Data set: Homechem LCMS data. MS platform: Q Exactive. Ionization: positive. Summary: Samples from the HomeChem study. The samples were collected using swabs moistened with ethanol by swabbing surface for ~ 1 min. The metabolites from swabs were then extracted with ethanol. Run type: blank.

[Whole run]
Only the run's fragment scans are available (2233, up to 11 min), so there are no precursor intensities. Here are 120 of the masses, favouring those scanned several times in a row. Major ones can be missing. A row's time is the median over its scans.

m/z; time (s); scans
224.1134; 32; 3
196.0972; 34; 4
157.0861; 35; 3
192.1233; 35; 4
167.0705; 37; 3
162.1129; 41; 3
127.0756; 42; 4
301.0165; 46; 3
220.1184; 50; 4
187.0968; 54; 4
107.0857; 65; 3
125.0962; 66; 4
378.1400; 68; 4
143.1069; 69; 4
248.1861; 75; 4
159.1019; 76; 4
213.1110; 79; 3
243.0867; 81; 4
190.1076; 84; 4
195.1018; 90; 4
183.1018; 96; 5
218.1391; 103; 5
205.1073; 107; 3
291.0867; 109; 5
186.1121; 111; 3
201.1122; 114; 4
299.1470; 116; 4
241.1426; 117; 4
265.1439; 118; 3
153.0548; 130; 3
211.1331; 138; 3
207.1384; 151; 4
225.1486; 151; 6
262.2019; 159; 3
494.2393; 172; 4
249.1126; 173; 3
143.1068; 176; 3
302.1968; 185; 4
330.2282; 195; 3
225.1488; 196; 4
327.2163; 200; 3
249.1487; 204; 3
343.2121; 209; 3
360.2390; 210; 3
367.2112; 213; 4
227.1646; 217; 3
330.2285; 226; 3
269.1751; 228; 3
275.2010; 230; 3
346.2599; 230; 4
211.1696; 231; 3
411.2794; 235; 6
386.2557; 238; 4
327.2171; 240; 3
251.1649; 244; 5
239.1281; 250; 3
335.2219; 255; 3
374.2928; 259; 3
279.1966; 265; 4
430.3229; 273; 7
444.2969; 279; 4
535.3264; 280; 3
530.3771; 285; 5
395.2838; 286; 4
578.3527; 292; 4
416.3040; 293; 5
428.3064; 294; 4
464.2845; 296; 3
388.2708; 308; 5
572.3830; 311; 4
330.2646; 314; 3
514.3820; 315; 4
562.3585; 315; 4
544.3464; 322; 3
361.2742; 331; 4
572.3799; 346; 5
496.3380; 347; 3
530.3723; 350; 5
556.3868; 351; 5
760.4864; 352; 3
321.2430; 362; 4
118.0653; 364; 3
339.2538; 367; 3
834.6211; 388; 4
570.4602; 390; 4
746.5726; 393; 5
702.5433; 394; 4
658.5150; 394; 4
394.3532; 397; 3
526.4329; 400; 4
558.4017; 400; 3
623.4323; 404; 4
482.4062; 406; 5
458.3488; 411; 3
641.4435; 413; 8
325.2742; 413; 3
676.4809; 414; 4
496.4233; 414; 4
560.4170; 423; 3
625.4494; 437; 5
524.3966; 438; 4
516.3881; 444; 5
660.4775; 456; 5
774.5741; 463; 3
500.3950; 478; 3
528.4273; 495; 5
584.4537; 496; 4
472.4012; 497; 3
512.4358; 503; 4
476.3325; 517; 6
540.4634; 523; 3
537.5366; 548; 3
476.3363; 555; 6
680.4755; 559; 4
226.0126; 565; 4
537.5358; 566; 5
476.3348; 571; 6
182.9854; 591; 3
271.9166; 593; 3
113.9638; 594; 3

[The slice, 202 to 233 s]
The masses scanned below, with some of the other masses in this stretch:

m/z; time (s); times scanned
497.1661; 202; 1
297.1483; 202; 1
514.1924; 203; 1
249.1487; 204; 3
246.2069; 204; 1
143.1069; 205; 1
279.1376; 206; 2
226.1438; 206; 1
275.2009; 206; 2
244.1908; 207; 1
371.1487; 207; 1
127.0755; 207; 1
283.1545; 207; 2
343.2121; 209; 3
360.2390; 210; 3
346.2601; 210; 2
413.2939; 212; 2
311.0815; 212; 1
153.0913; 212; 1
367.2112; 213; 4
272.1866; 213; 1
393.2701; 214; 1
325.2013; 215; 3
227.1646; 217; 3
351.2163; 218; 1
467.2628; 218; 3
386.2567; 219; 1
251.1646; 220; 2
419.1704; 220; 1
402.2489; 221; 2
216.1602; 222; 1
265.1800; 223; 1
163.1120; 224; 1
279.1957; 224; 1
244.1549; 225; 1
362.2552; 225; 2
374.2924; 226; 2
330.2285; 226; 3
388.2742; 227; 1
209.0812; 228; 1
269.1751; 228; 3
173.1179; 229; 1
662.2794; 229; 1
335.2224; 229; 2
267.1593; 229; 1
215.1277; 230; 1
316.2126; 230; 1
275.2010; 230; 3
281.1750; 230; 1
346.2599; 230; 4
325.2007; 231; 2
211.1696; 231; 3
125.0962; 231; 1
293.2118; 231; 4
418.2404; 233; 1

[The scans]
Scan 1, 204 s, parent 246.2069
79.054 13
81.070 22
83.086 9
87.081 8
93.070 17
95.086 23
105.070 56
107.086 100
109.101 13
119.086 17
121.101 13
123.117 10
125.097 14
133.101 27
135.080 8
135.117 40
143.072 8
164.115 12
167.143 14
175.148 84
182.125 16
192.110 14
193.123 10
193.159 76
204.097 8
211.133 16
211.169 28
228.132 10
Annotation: C13H28NO3+; most likely C13H24O3 as [M+NH4]+. No structure assigned.
Peaks:
- 79.054: C6H7+
- 81.070: C6H9+
- 83.086: C6H11+
- 87.081: C5H11O+
- 93.070: C7H9+
- 95.086: C7H11+
- 105.070: C8H9+
- 107.086: C8H11+
- 109.101: C8H13+
- 119.086: C9H11+
- 123.117: C9H15+
- 135.117: C10H15+
- 167.143: C11H19O+
- 175.148: C13H19+
- 193.159: C13H21O+ (loss of 2 H2O + NH3)
- 211.169: C13H23O2+ (loss of H2O + NH3)

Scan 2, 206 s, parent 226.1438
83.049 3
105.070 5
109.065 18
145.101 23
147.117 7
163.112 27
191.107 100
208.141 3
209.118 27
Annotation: The ion is C12H20NO3+.
Peaks:
- 105.070: C8H9+
- 109.065: C7H9O+
- 163.112: C11H15O+ (loss of CH5NO2)
- 191.107: C12H15O2+ (loss of H2O + NH3)
- 209.118: C12H17O3+ (loss of NH3)

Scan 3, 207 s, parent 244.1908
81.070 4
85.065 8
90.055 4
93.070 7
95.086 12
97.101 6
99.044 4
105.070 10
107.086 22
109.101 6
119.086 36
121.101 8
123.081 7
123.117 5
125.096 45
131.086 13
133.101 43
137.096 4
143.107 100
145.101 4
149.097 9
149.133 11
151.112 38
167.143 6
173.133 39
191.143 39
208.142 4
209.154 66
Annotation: C13H26NO3+; most likely C13H22O3 as [M+NH4]+. No structure assigned.
Peaks:
- 81.070: C6H9+
- 85.065: C5H9O+
- 93.070: C7H9+
- 95.086: C7H11+
- 97.101: C7H13+
- 105.070: C8H9+
- 107.086: C8H11+
- 109.101: C8H13+
- 119.086: C9H11+
- 123.117: C9H15+
- 131.086: C10H11+
- 143.107: C8H15O2+
- 149.133: C11H17+
- 151.112: C10H15O+
- 167.143: C11H19O+ (loss of C2H7NO2)
- 173.133: C13H17+
- 191.143: C13H19O+ (loss of 2 H2O + NH3)
- 209.154: C13H21O2+ (loss of H2O + NH3)

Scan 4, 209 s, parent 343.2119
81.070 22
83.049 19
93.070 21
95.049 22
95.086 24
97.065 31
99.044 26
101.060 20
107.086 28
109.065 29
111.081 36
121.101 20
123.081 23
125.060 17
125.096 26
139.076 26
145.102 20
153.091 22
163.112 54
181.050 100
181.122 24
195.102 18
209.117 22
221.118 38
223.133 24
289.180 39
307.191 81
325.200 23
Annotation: The ion is C18H31O6+. This ion alone may not settle the call.
Peaks:
- 81.070: C6H9+
- 83.049: C5H7O+
- 93.070: C7H9+
- 95.049: C6H7O+
- 95.086: C7H11+
- 97.065: C6H9O+
- 99.044: C5H7O2+
- 101.060: C5H9O2+
- 107.086: C8H11+
- 109.065: C7H9O+
- 111.081: C7H11O+
- 125.060: C7H9O2+
- 139.076: C8H11O2+
- 153.091: C9H13O2+
- 163.112: C11H15O+
- 181.050: C9H9O4+
- 181.122: C11H17O2+
- 195.102: C11H15O3+
- 209.117: C12H17O3+
- 223.133: C13H19O3+
- 289.180: C18H25O3+ (loss of 3 H2O)
- 307.191: C18H27O4+ (loss of 2 H2O)
- 325.200: C18H29O5+ (loss of H2O)

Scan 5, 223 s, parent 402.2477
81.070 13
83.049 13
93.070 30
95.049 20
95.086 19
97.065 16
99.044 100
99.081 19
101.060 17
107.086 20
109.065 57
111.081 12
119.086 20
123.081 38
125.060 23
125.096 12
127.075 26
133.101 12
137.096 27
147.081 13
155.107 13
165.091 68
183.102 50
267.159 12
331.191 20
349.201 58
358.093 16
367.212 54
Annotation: C20H36NO7+; most likely C20H32O7 as [M+NH4]+. No structure assigned.
Peaks:
- 81.070: C6H9+
- 83.049: C5H7O+
- 93.070: C7H9+
- 95.049: C6H7O+
- 95.086: C7H11+
- 97.065: C6H9O+
- 99.044: C5H7O2+
- 99.081: C6H11O+
- 101.060: C5H9O2+
- 107.086: C8H11+
- 109.065: C7H9O+
- 111.081: C7H11O+
- 119.086: C9H11+
- 125.060: C7H9O2+
- 127.075: C7H11O2+
- 137.096: C9H13O+
- 147.081: C10H11O+
- 155.107: C9H15O2+
- 165.091: C10H13O2+
- 183.102: C10H15O3+
- 267.159: C15H23O4+
- 331.191: C20H27O4+
- 349.201: C20H29O5+ (loss of 2 H2O + NH3)
- 367.212: C20H31O6+ (loss of H2O + NH3)

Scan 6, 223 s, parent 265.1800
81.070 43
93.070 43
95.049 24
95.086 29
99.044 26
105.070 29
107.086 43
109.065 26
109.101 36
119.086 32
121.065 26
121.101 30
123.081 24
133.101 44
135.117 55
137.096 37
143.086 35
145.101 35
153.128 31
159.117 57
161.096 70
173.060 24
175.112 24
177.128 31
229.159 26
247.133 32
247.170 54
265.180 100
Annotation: The ion is C16H25O3+.
Peaks:
- 81.070: C6H9+
- 93.070: C7H9+
- 95.049: C6H7O+
- 95.086: C7H11+
- 99.044: C5H7O2+
- 105.070: C8H9+
- 107.086: C8H11+
- 109.065: C7H9O+
- 109.101: C8H13+
- 119.086: C9H11+
- 121.065: C8H9O+
- 135.117: C10H15+
- 137.096: C9H13O+
- 143.086: C11H11+
- 153.128: C10H17O+
- 159.117: C12H15+
- 161.096: C11H13O+
- 175.112: C12H15O+ (loss of C4H10O2)
- 177.128: C12H17O+ (loss of C4H8O2)
- 229.159: C16H21O+ (loss of 2 H2O)
- 247.170: C16H23O2+ (loss of H2O)
- 265.180: C16H25O3+ (precursor)

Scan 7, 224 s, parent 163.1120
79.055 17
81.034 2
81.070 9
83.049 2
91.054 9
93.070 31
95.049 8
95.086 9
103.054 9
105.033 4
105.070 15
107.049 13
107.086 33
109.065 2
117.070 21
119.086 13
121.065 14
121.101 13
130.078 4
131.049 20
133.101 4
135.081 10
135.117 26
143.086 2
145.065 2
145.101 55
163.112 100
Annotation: The ion is C11H15O+.
Peaks:
- 79.055: C6H7+ (loss of C5H8O)
- 81.034: C5H5O+ (loss of C6H10)
- 81.070: C6H9+ (loss of C5H6O)
- 83.049: C5H7O+ (loss of C6H8)
- 91.054: C7H7+ (loss of C4H8O)
- 93.070: C7H9+ (loss of C4H6O)
- 95.049: C6H7O+ (loss of C5H8)
- 95.086: C7H11+ (loss of C4H4O)
- 103.054: C8H7+ (loss of C3H8O)
- 105.033: C7H5O+ (loss of C4H10)
- 105.070: C8H9+ (loss of C3H6O)
- 107.049: C7H7O+ (loss of C4H8)
- 107.086: C8H11+ (loss of C3H4O)
- 117.070: C9H9+ (loss of C2H6O)
- 119.086: C9H11+ (loss of C2H4O)
- 121.065: C8H9O+ (loss of C3H6)
- 135.117: C10H15+ (loss of CO)
- 163.112: C11H15O+ (precursor)

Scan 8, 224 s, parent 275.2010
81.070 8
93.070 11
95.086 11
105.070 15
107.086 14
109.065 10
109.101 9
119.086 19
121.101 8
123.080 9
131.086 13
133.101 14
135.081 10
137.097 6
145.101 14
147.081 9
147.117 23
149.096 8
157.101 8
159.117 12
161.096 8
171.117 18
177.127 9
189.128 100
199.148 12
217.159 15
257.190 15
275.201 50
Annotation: The ion is C18H27O2+.
Peaks:
- 81.070: C6H9+
- 93.070: C7H9+
- 95.086: C7H11+
- 105.070: C8H9+
- 107.086: C8H11+
- 109.065: C7H9O+
- 109.101: C8H13+
- 119.086: C9H11+
- 131.086: C10H11+
- 137.097: C9H13O+
- 147.081: C10H11O+
- 157.101: C12H13+
- 159.117: C12H15+
- 161.096: C11H13O+
- 171.117: C13H15+
- 177.127: C12H17O+ (loss of C6H10O)
- 189.128: C13H17O+ (loss of C5H10O)
- 199.148: C15H19+ (loss of C3H8O2)
- 217.159: C15H21O+ (loss of C3H6O)
- 257.190: C18H25O+ (loss of H2O)
- 275.201: C18H27O2+ (precursor)

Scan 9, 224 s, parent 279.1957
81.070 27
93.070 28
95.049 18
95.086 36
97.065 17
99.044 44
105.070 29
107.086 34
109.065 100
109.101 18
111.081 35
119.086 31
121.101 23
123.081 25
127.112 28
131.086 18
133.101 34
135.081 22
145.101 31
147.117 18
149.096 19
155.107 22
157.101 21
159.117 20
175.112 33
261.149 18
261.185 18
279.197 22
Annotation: C17H27O3+; most likely C17H26O3 as [M+H]+. No structure assigned.
Peaks:
- 81.070: C6H9+
- 93.070: C7H9+
- 95.049: C6H7O+
- 95.086: C7H11+
- 97.065: C6H9O+
- 99.044: C5H7O2+
- 105.070: C8H9+
- 107.086: C8H11+
- 109.065: C7H9O+
- 109.101: C8H13+
- 111.081: C7H11O+
- 119.086: C9H11+
- 127.112: C8H15O+
- 131.086: C10H11+
- 155.107: C9H15O2+
- 159.117: C12H15+
- 175.112: C12H15O+
- 261.185: C17H25O2+ (loss of H2O)
- 279.197: C17H27O3+ (precursor)

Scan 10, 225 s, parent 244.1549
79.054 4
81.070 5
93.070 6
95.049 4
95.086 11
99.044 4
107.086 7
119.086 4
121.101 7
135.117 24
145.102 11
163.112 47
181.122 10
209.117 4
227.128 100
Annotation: The ion is C12H22NO4+.
Peaks:
- 81.070: C6H9+
- 93.070: C7H9+
- 95.086: C7H11+
- 107.086: C8H11+
- 135.117: C10H15+
- 163.112: C11H15O+
- 181.122: C11H17O2+ (loss of CH5NO2)
- 227.128: C12H19O4+ (loss of NH3)

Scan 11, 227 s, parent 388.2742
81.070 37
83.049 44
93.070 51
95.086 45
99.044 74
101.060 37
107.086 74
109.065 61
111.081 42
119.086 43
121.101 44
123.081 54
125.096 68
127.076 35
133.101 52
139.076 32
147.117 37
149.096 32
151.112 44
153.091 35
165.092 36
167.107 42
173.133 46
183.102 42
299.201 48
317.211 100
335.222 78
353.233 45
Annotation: Low-mass fragments fit 173.133 C13H17+, 165.092 C10H13O2+, 151.112 C10H15O+, 127.076 C7H11O2+, 119.086 C9H11+, 111.081 C7H11O+, 109.065 C7H9O+, 107.086 C8H11+, 101.060 C5H9O2+, 99.044 C5H7O2+, 95.086 C7H11+, 93.070 C7H9+, 83.049 C5H7O+, 81.070 C6H9+.

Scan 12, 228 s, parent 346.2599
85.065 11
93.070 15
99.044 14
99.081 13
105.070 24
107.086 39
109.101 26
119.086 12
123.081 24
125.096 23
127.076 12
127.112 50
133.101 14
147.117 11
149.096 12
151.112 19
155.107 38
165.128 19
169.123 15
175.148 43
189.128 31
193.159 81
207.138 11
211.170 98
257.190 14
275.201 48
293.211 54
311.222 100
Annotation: C18H36NO5+; most likely C18H32O5 as [M+NH4]+. No structure assigned.
Peaks:
- 85.065: C5H9O+
- 93.070: C7H9+
- 99.044: C5H7O2+
- 99.081: C6H11O+
- 105.070: C8H9+
- 107.086: C8H11+
- 109.101: C8H13+
- 119.086: C9H11+
- 127.076: C7H11O2+
- 127.112: C8H15O+
- 151.112: C10H15O+
- 155.107: C9H15O2+
- 165.128: C11H17O+
- 169.123: C10H17O2+
- 175.148: C13H19+
- 189.128: C13H17O+
- 211.170: C13H23O2+
- 257.190: C18H25O+
- 275.201: C18H27O2+
- 293.211: C18H29O3+ (loss of 2 H2O + NH3)
- 311.222: C18H31O4+ (loss of H2O + NH3)

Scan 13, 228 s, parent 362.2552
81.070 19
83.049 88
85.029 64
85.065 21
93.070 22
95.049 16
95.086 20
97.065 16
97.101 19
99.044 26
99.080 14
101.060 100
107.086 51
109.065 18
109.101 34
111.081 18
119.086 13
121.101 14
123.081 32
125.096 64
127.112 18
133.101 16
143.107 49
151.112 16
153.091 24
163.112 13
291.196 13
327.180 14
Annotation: C18H36NO6+; most likely C18H32O6 as [M+NH4]+. No structure assigned.
Peaks:
- 81.070: C6H9+
- 83.049: C5H7O+
- 85.029: C4H5O2+
- 85.065: C5H9O+
- 93.070: C7H9+
- 95.049: C6H7O+
- 95.086: C7H11+
- 97.065: C6H9O+
- 97.101: C7H13+
- 99.044: C5H7O2+
- 99.080: C6H11O+
- 101.060: C5H9O2+
- 107.086: C8H11+
- 109.065: C7H9O+
- 109.101: C8H13+
- 111.081: C7H11O+
- 119.086: C9H11+
- 127.112: C8H15O+
- 143.107: C8H15O2+
- 151.112: C10H15O+
- 153.091: C9H13O2+
- 163.112: C11H15O+
- 291.196: C18H27O3+

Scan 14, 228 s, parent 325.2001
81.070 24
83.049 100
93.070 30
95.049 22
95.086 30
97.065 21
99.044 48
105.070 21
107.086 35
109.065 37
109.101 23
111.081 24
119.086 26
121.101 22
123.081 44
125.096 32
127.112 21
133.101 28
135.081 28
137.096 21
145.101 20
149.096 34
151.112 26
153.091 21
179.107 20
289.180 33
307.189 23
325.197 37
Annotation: The ion is C18H29O5+.
Peaks:
- 81.070: C6H9+
- 83.049: C5H7O+
- 93.070: C7H9+
- 95.049: C6H7O+
- 95.086: C7H11+
- 97.065: C6H9O+
- 99.044: C5H7O2+
- 105.070: C8H9+
- 107.086: C8H11+
- 109.065: C7H9O+
- 109.101: C8H13+
- 111.081: C7H11O+
- 119.086: C9H11+
- 127.112: C8H15O+
- 137.096: C9H13O+
- 151.112: C10H15O+
- 153.091: C9H13O2+
- 179.107: C11H15O2+
- 289.180: C18H25O3+ (loss of 2 H2O)

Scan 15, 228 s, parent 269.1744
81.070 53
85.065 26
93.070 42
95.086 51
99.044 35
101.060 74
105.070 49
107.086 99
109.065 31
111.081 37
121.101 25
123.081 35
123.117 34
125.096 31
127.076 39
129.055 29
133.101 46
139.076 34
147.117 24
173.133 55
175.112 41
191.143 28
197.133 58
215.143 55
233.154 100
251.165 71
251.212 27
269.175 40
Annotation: The ion is C15H25O4+.
Peaks:
- 81.070: C6H9+
- 85.065: C5H9O+
- 93.070: C7H9+
- 95.086: C7H11+
- 99.044: C5H7O2+
- 101.060: C5H9O2+
- 105.070: C8H9+
- 107.086: C8H11+
- 109.065: C7H9O+
- 111.081: C7H11O+
- 123.117: C9H15+
- 127.076: C7H11O2+
- 129.055: C6H9O3+
- 139.076: C8H11O2+
- 173.133: C13H17+
- 175.112: C12H15O+
- 191.143: C13H19O+ (loss of C2H6O3)
- 197.133: C15H17+
- 215.143: C15H19O+ (loss of 3 H2O)
- 233.154: C15H21O2+ (loss of 2 H2O)
- 251.165: C15H23O3+ (loss of H2O)
- 269.175: C15H25O4+ (precursor)

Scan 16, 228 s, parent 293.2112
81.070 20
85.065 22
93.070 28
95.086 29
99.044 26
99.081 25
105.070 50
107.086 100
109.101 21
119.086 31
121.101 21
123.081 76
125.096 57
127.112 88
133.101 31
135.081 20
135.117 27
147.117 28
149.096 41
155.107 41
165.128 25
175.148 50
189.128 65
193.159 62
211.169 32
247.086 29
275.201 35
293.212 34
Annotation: The ion is C18H29O3+.
Peaks:
- 81.070: C6H9+
- 85.065: C5H9O+
- 93.070: C7H9+
- 95.086: C7H11+
- 99.044: C5H7O2+
- 99.081: C6H11O+
- 105.070: C8H9+
- 107.086: C8H11+
- 109.101: C8H13+
- 119.086: C9H11+
- 127.112: C8H15O+
- 135.117: C10H15+
- 155.107: C9H15O2+
- 165.128: C11H17O+
- 175.148: C13H19+
- 189.128: C13H17O+
- 193.159: C13H21O+
- 211.169: C13H23O2+ (loss of C5H6O)
- 275.201: C18H27O2+ (loss of H2O)
- 293.212: C18H29O3+ (precursor)

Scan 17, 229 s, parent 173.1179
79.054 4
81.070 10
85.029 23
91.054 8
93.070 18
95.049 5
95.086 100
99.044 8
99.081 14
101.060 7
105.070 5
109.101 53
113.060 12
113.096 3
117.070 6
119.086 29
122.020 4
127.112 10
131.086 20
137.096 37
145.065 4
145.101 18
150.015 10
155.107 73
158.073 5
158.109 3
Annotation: C9H17O3+; most likely C9H16O3 as [M+H]+. No structure assigned.
Peaks:
- 81.070: C6H9+ (loss of C3H8O3)
- 85.029: C4H5O2+ (loss of C5H12O)
- 91.054: C7H7+
- 93.070: C7H9+
- 95.049: C6H7O+
- 95.086: C7H11+ (loss of C2H6O3)
- 99.044: C5H7O2+ (loss of C4H10O)
- 99.081: C6H11O+ (loss of C3H6O2)
- 101.060: C5H9O2+ (loss of C4H8O)
- 105.070: C8H9+
- 109.101: C8H13+ (loss of CH2O2 + H2O)
- 113.060: C6H9O2+ (loss of C3H8O)
- 119.086: C9H11+ (loss of 3 H2O)
- 127.112: C8H15O+ (loss of CH2O2)
- 137.096: C9H13O+ (loss of 2 H2O)
- 155.107: C9H15O2+ (loss of H2O)

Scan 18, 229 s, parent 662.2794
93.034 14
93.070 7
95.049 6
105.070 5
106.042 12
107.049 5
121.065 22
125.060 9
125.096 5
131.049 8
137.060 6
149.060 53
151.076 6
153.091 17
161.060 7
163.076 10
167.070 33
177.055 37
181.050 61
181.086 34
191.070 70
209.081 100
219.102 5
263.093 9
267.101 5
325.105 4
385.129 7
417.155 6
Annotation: C33H44NO13+; most likely C33H40O13 as [M+NH4]+. No structure assigned.
Peaks:
- 93.034: C6H5O+
- 93.070: C7H9+
- 95.049: C6H7O+
- 105.070: C8H9+
- 106.042: C7H6O+•
- 107.049: C7H7O+
- 121.065: C8H9O+
- 125.060: C7H9O2+
- 131.049: C9H7O+
- 137.060: C8H9O2+
- 149.060: C9H9O2+
- 151.076: C9H11O2+
- 153.091: C9H13O2+
- 161.060: C10H9O2+
- 163.076: C10H11O2+
- 167.070: C9H11O3+
- 177.055: C10H9O3+
- 181.050: C9H9O4+
- 181.086: C10H13O3+
- 191.070: C11H11O3+
- 209.081: C11H13O4+
- 219.102: C13H15O3+
- 263.093: C14H15O5+
- 267.101: C17H15O3+
- 385.129: C21H21O7+
- 417.155: C22H25O8+

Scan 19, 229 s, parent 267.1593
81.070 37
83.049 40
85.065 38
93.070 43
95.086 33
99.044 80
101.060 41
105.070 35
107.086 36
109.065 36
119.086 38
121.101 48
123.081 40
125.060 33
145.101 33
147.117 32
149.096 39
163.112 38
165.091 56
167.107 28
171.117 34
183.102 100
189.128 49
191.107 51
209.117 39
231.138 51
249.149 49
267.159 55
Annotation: The ion is C15H23O4+.
Peaks:
- 81.070: C6H9+
- 83.049: C5H7O+
- 85.065: C5H9O+
- 93.070: C7H9+
- 95.086: C7H11+
- 99.044: C5H7O2+
- 101.060: C5H9O2+
- 105.070: C8H9+
- 107.086: C8H11+
- 109.065: C7H9O+
- 119.086: C9H11+
- 125.060: C7H9O2+
- 163.112: C11H15O+
- 165.091: C10H13O2+
- 167.107: C10H15O2+
- 171.117: C13H15+
- 183.102: C10H15O3+ (loss of C5H8O)
- 189.128: C13H17O+ (loss of C2H6O3)
- 191.107: C12H15O2+ (loss of C3H8O2)
- 209.117: C12H17O3+ (loss of C3H6O)
- 231.138: C15H19O2+ (loss of 2 H2O)
- 249.149: C15H21O3+ (loss of H2O)
- 267.159: C15H23O4+ (precursor)

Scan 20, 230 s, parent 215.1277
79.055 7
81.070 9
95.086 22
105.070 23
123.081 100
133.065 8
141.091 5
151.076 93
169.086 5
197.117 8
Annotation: The ion is C11H19O4+. Likely class: Fatty Acyls. Possibly formed in the source.
Peaks:
- 79.055: C6H7+
- 81.070: C6H9+
- 95.086: C7H11+
- 105.070: C8H9+
- 133.065: C9H9O+
- 141.091: C8H13O2+ (loss of C3H6O2)
- 151.076: C9H11O2+
- 169.086: C9H13O3+ (loss of C2H6O)
- 197.117: C11H17O3+ (loss of H2O)

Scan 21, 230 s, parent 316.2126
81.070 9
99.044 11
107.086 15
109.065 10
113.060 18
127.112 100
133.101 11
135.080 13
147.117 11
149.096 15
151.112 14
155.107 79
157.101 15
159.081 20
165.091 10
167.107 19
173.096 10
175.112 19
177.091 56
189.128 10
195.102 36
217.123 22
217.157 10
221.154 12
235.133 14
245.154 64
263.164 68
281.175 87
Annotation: C16H30NO5+; most likely C16H26O5 as [M+NH4]+. No structure assigned.
Peaks:
- 81.070: C6H9+
- 99.044: C5H7O2+
- 107.086: C8H11+
- 109.065: C7H9O+
- 113.060: C6H9O2+
- 127.112: C8H15O+
- 151.112: C10H15O+
- 155.107: C9H15O2+
- 157.101: C12H13+
- 159.081: C11H11O+
- 165.091: C10H13O2+
- 167.107: C10H15O2+
- 173.096: C12H13O+
- 189.128: C13H17O+
- 217.123: C14H17O2+
- 221.154: C14H21O2+
- 235.133: C14H19O3+
- 245.154: C16H21O2+
- 263.164: C16H23O3+ (loss of 2 H2O + NH3)
- 281.175: C16H25O4+ (loss of H2O + NH3)

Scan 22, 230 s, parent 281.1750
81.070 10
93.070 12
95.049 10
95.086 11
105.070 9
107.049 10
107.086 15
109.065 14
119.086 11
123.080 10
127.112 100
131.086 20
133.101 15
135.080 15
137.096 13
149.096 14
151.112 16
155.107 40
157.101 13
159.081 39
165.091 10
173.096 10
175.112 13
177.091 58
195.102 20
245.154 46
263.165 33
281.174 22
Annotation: Elutes with scan 21, and together they fit one molecule, C16H26O5, as [M+NH4]+ there and [M+H-H2O]+ here. The ion is then C16H25O4+.
Peaks:
- 81.070: C6H9+
- 93.070: C7H9+
- 95.049: C6H7O+
- 95.086: C7H11+
- 105.070: C8H9+
- 107.049: C7H7O+
- 107.086: C8H11+
- 109.065: C7H9O+
- 119.086: C9H11+
- 127.112: C8H15O+
- 131.086: C10H11+
- 137.096: C9H13O+
- 151.112: C10H15O+
- 155.107: C9H15O2+
- 165.091: C10H13O2+
- 175.112: C12H15O+
- 177.091: C11H13O2+
- 195.102: C11H15O3+ (loss of C5H10O)
- 245.154: C16H21O2+ (loss of 2 H2O)
- 263.165: C16H23O3+ (loss of H2O)
- 281.174: C16H25O4+ (precursor)

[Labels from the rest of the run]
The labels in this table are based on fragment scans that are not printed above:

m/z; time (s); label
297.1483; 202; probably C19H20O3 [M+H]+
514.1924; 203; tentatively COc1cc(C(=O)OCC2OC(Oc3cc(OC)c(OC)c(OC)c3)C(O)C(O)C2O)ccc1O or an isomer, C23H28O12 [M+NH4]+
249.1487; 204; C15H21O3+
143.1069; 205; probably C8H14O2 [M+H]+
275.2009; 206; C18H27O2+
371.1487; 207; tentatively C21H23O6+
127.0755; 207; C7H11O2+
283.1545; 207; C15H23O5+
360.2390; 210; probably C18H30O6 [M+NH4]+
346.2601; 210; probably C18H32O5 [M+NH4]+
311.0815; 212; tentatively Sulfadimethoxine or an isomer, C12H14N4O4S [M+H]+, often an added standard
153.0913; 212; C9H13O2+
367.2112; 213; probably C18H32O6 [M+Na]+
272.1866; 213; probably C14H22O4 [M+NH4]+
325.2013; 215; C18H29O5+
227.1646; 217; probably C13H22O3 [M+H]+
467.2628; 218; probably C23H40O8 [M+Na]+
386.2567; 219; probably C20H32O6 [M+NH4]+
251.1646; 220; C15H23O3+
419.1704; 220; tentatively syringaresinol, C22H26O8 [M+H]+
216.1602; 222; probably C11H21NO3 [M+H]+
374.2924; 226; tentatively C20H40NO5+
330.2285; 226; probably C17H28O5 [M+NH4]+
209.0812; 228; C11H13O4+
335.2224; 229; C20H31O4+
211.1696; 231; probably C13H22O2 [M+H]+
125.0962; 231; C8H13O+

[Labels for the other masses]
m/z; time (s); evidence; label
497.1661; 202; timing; probably [M+H]+ of the molecule that gives 514.1924 (C23H28O12)
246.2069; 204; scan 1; probably C13H24O3 [M+NH4]+
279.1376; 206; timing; probably [M+H-H2O]+ of the molecule that gives 297.1483 (C19H20O3)
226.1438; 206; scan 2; C12H20NO3+
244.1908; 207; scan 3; probably C13H22O3 [M+NH4]+
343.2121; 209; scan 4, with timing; probably [M+H]+ of the molecule that gives 360.2390 (C18H30O6)
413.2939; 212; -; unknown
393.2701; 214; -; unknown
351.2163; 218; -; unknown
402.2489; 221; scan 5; probably C20H32O7 [M+NH4]+
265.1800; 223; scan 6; C16H25O3+
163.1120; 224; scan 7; C11H15O+
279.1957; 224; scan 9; probably C17H26O3 [M+H]+
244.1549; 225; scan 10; C12H22NO4+
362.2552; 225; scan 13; probably C18H32O6 [M+NH4]+
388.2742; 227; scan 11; unknown
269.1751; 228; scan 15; C15H25O4+
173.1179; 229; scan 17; probably C9H16O3 [M+H]+
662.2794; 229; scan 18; probably C33H40O13 [M+NH4]+
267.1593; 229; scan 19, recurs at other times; C15H23O4+ (perhaps background, or a peak's tail)
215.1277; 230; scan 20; C11H19O4+
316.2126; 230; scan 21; probably C16H26O5 [M+NH4]+
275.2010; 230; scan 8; C18H27O2+
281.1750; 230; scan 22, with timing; probably [M+H-H2O]+ of the molecule that gives 316.2126 (C16H26O5)
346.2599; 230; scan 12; probably C18H32O5 [M+NH4]+
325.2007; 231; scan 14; C18H29O5+
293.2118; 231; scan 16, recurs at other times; C18H29O3+ (perhaps background, or a peak's tail)
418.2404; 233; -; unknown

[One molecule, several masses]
- At 202 s, 2 masses probably come from one molecule, C19H20O3: 297.1483 [M+H]+ and 279.1376 [M+H-H2O]+.
- At 203 s, 2 masses probably come from one molecule, tentatively COc1cc(C(=O)OCC2OC(Oc3cc(OC)c(OC)c(OC)c3)C(O)C(O)C2O)ccc1O or an isomer (C23H28O12): 514.1924 [M+NH4]+ and 497.1661 [M+H]+.
- At 210 s, 2 masses probably come from one molecule, C18H30O6: 360.2390 [M+NH4]+ and 343.2121 [M+H]+.
- At 230 s, 2 masses probably come from one molecule, C16H26O5: 316.2126 [M+NH4]+ and 281.1750 [M+H-H2O]+.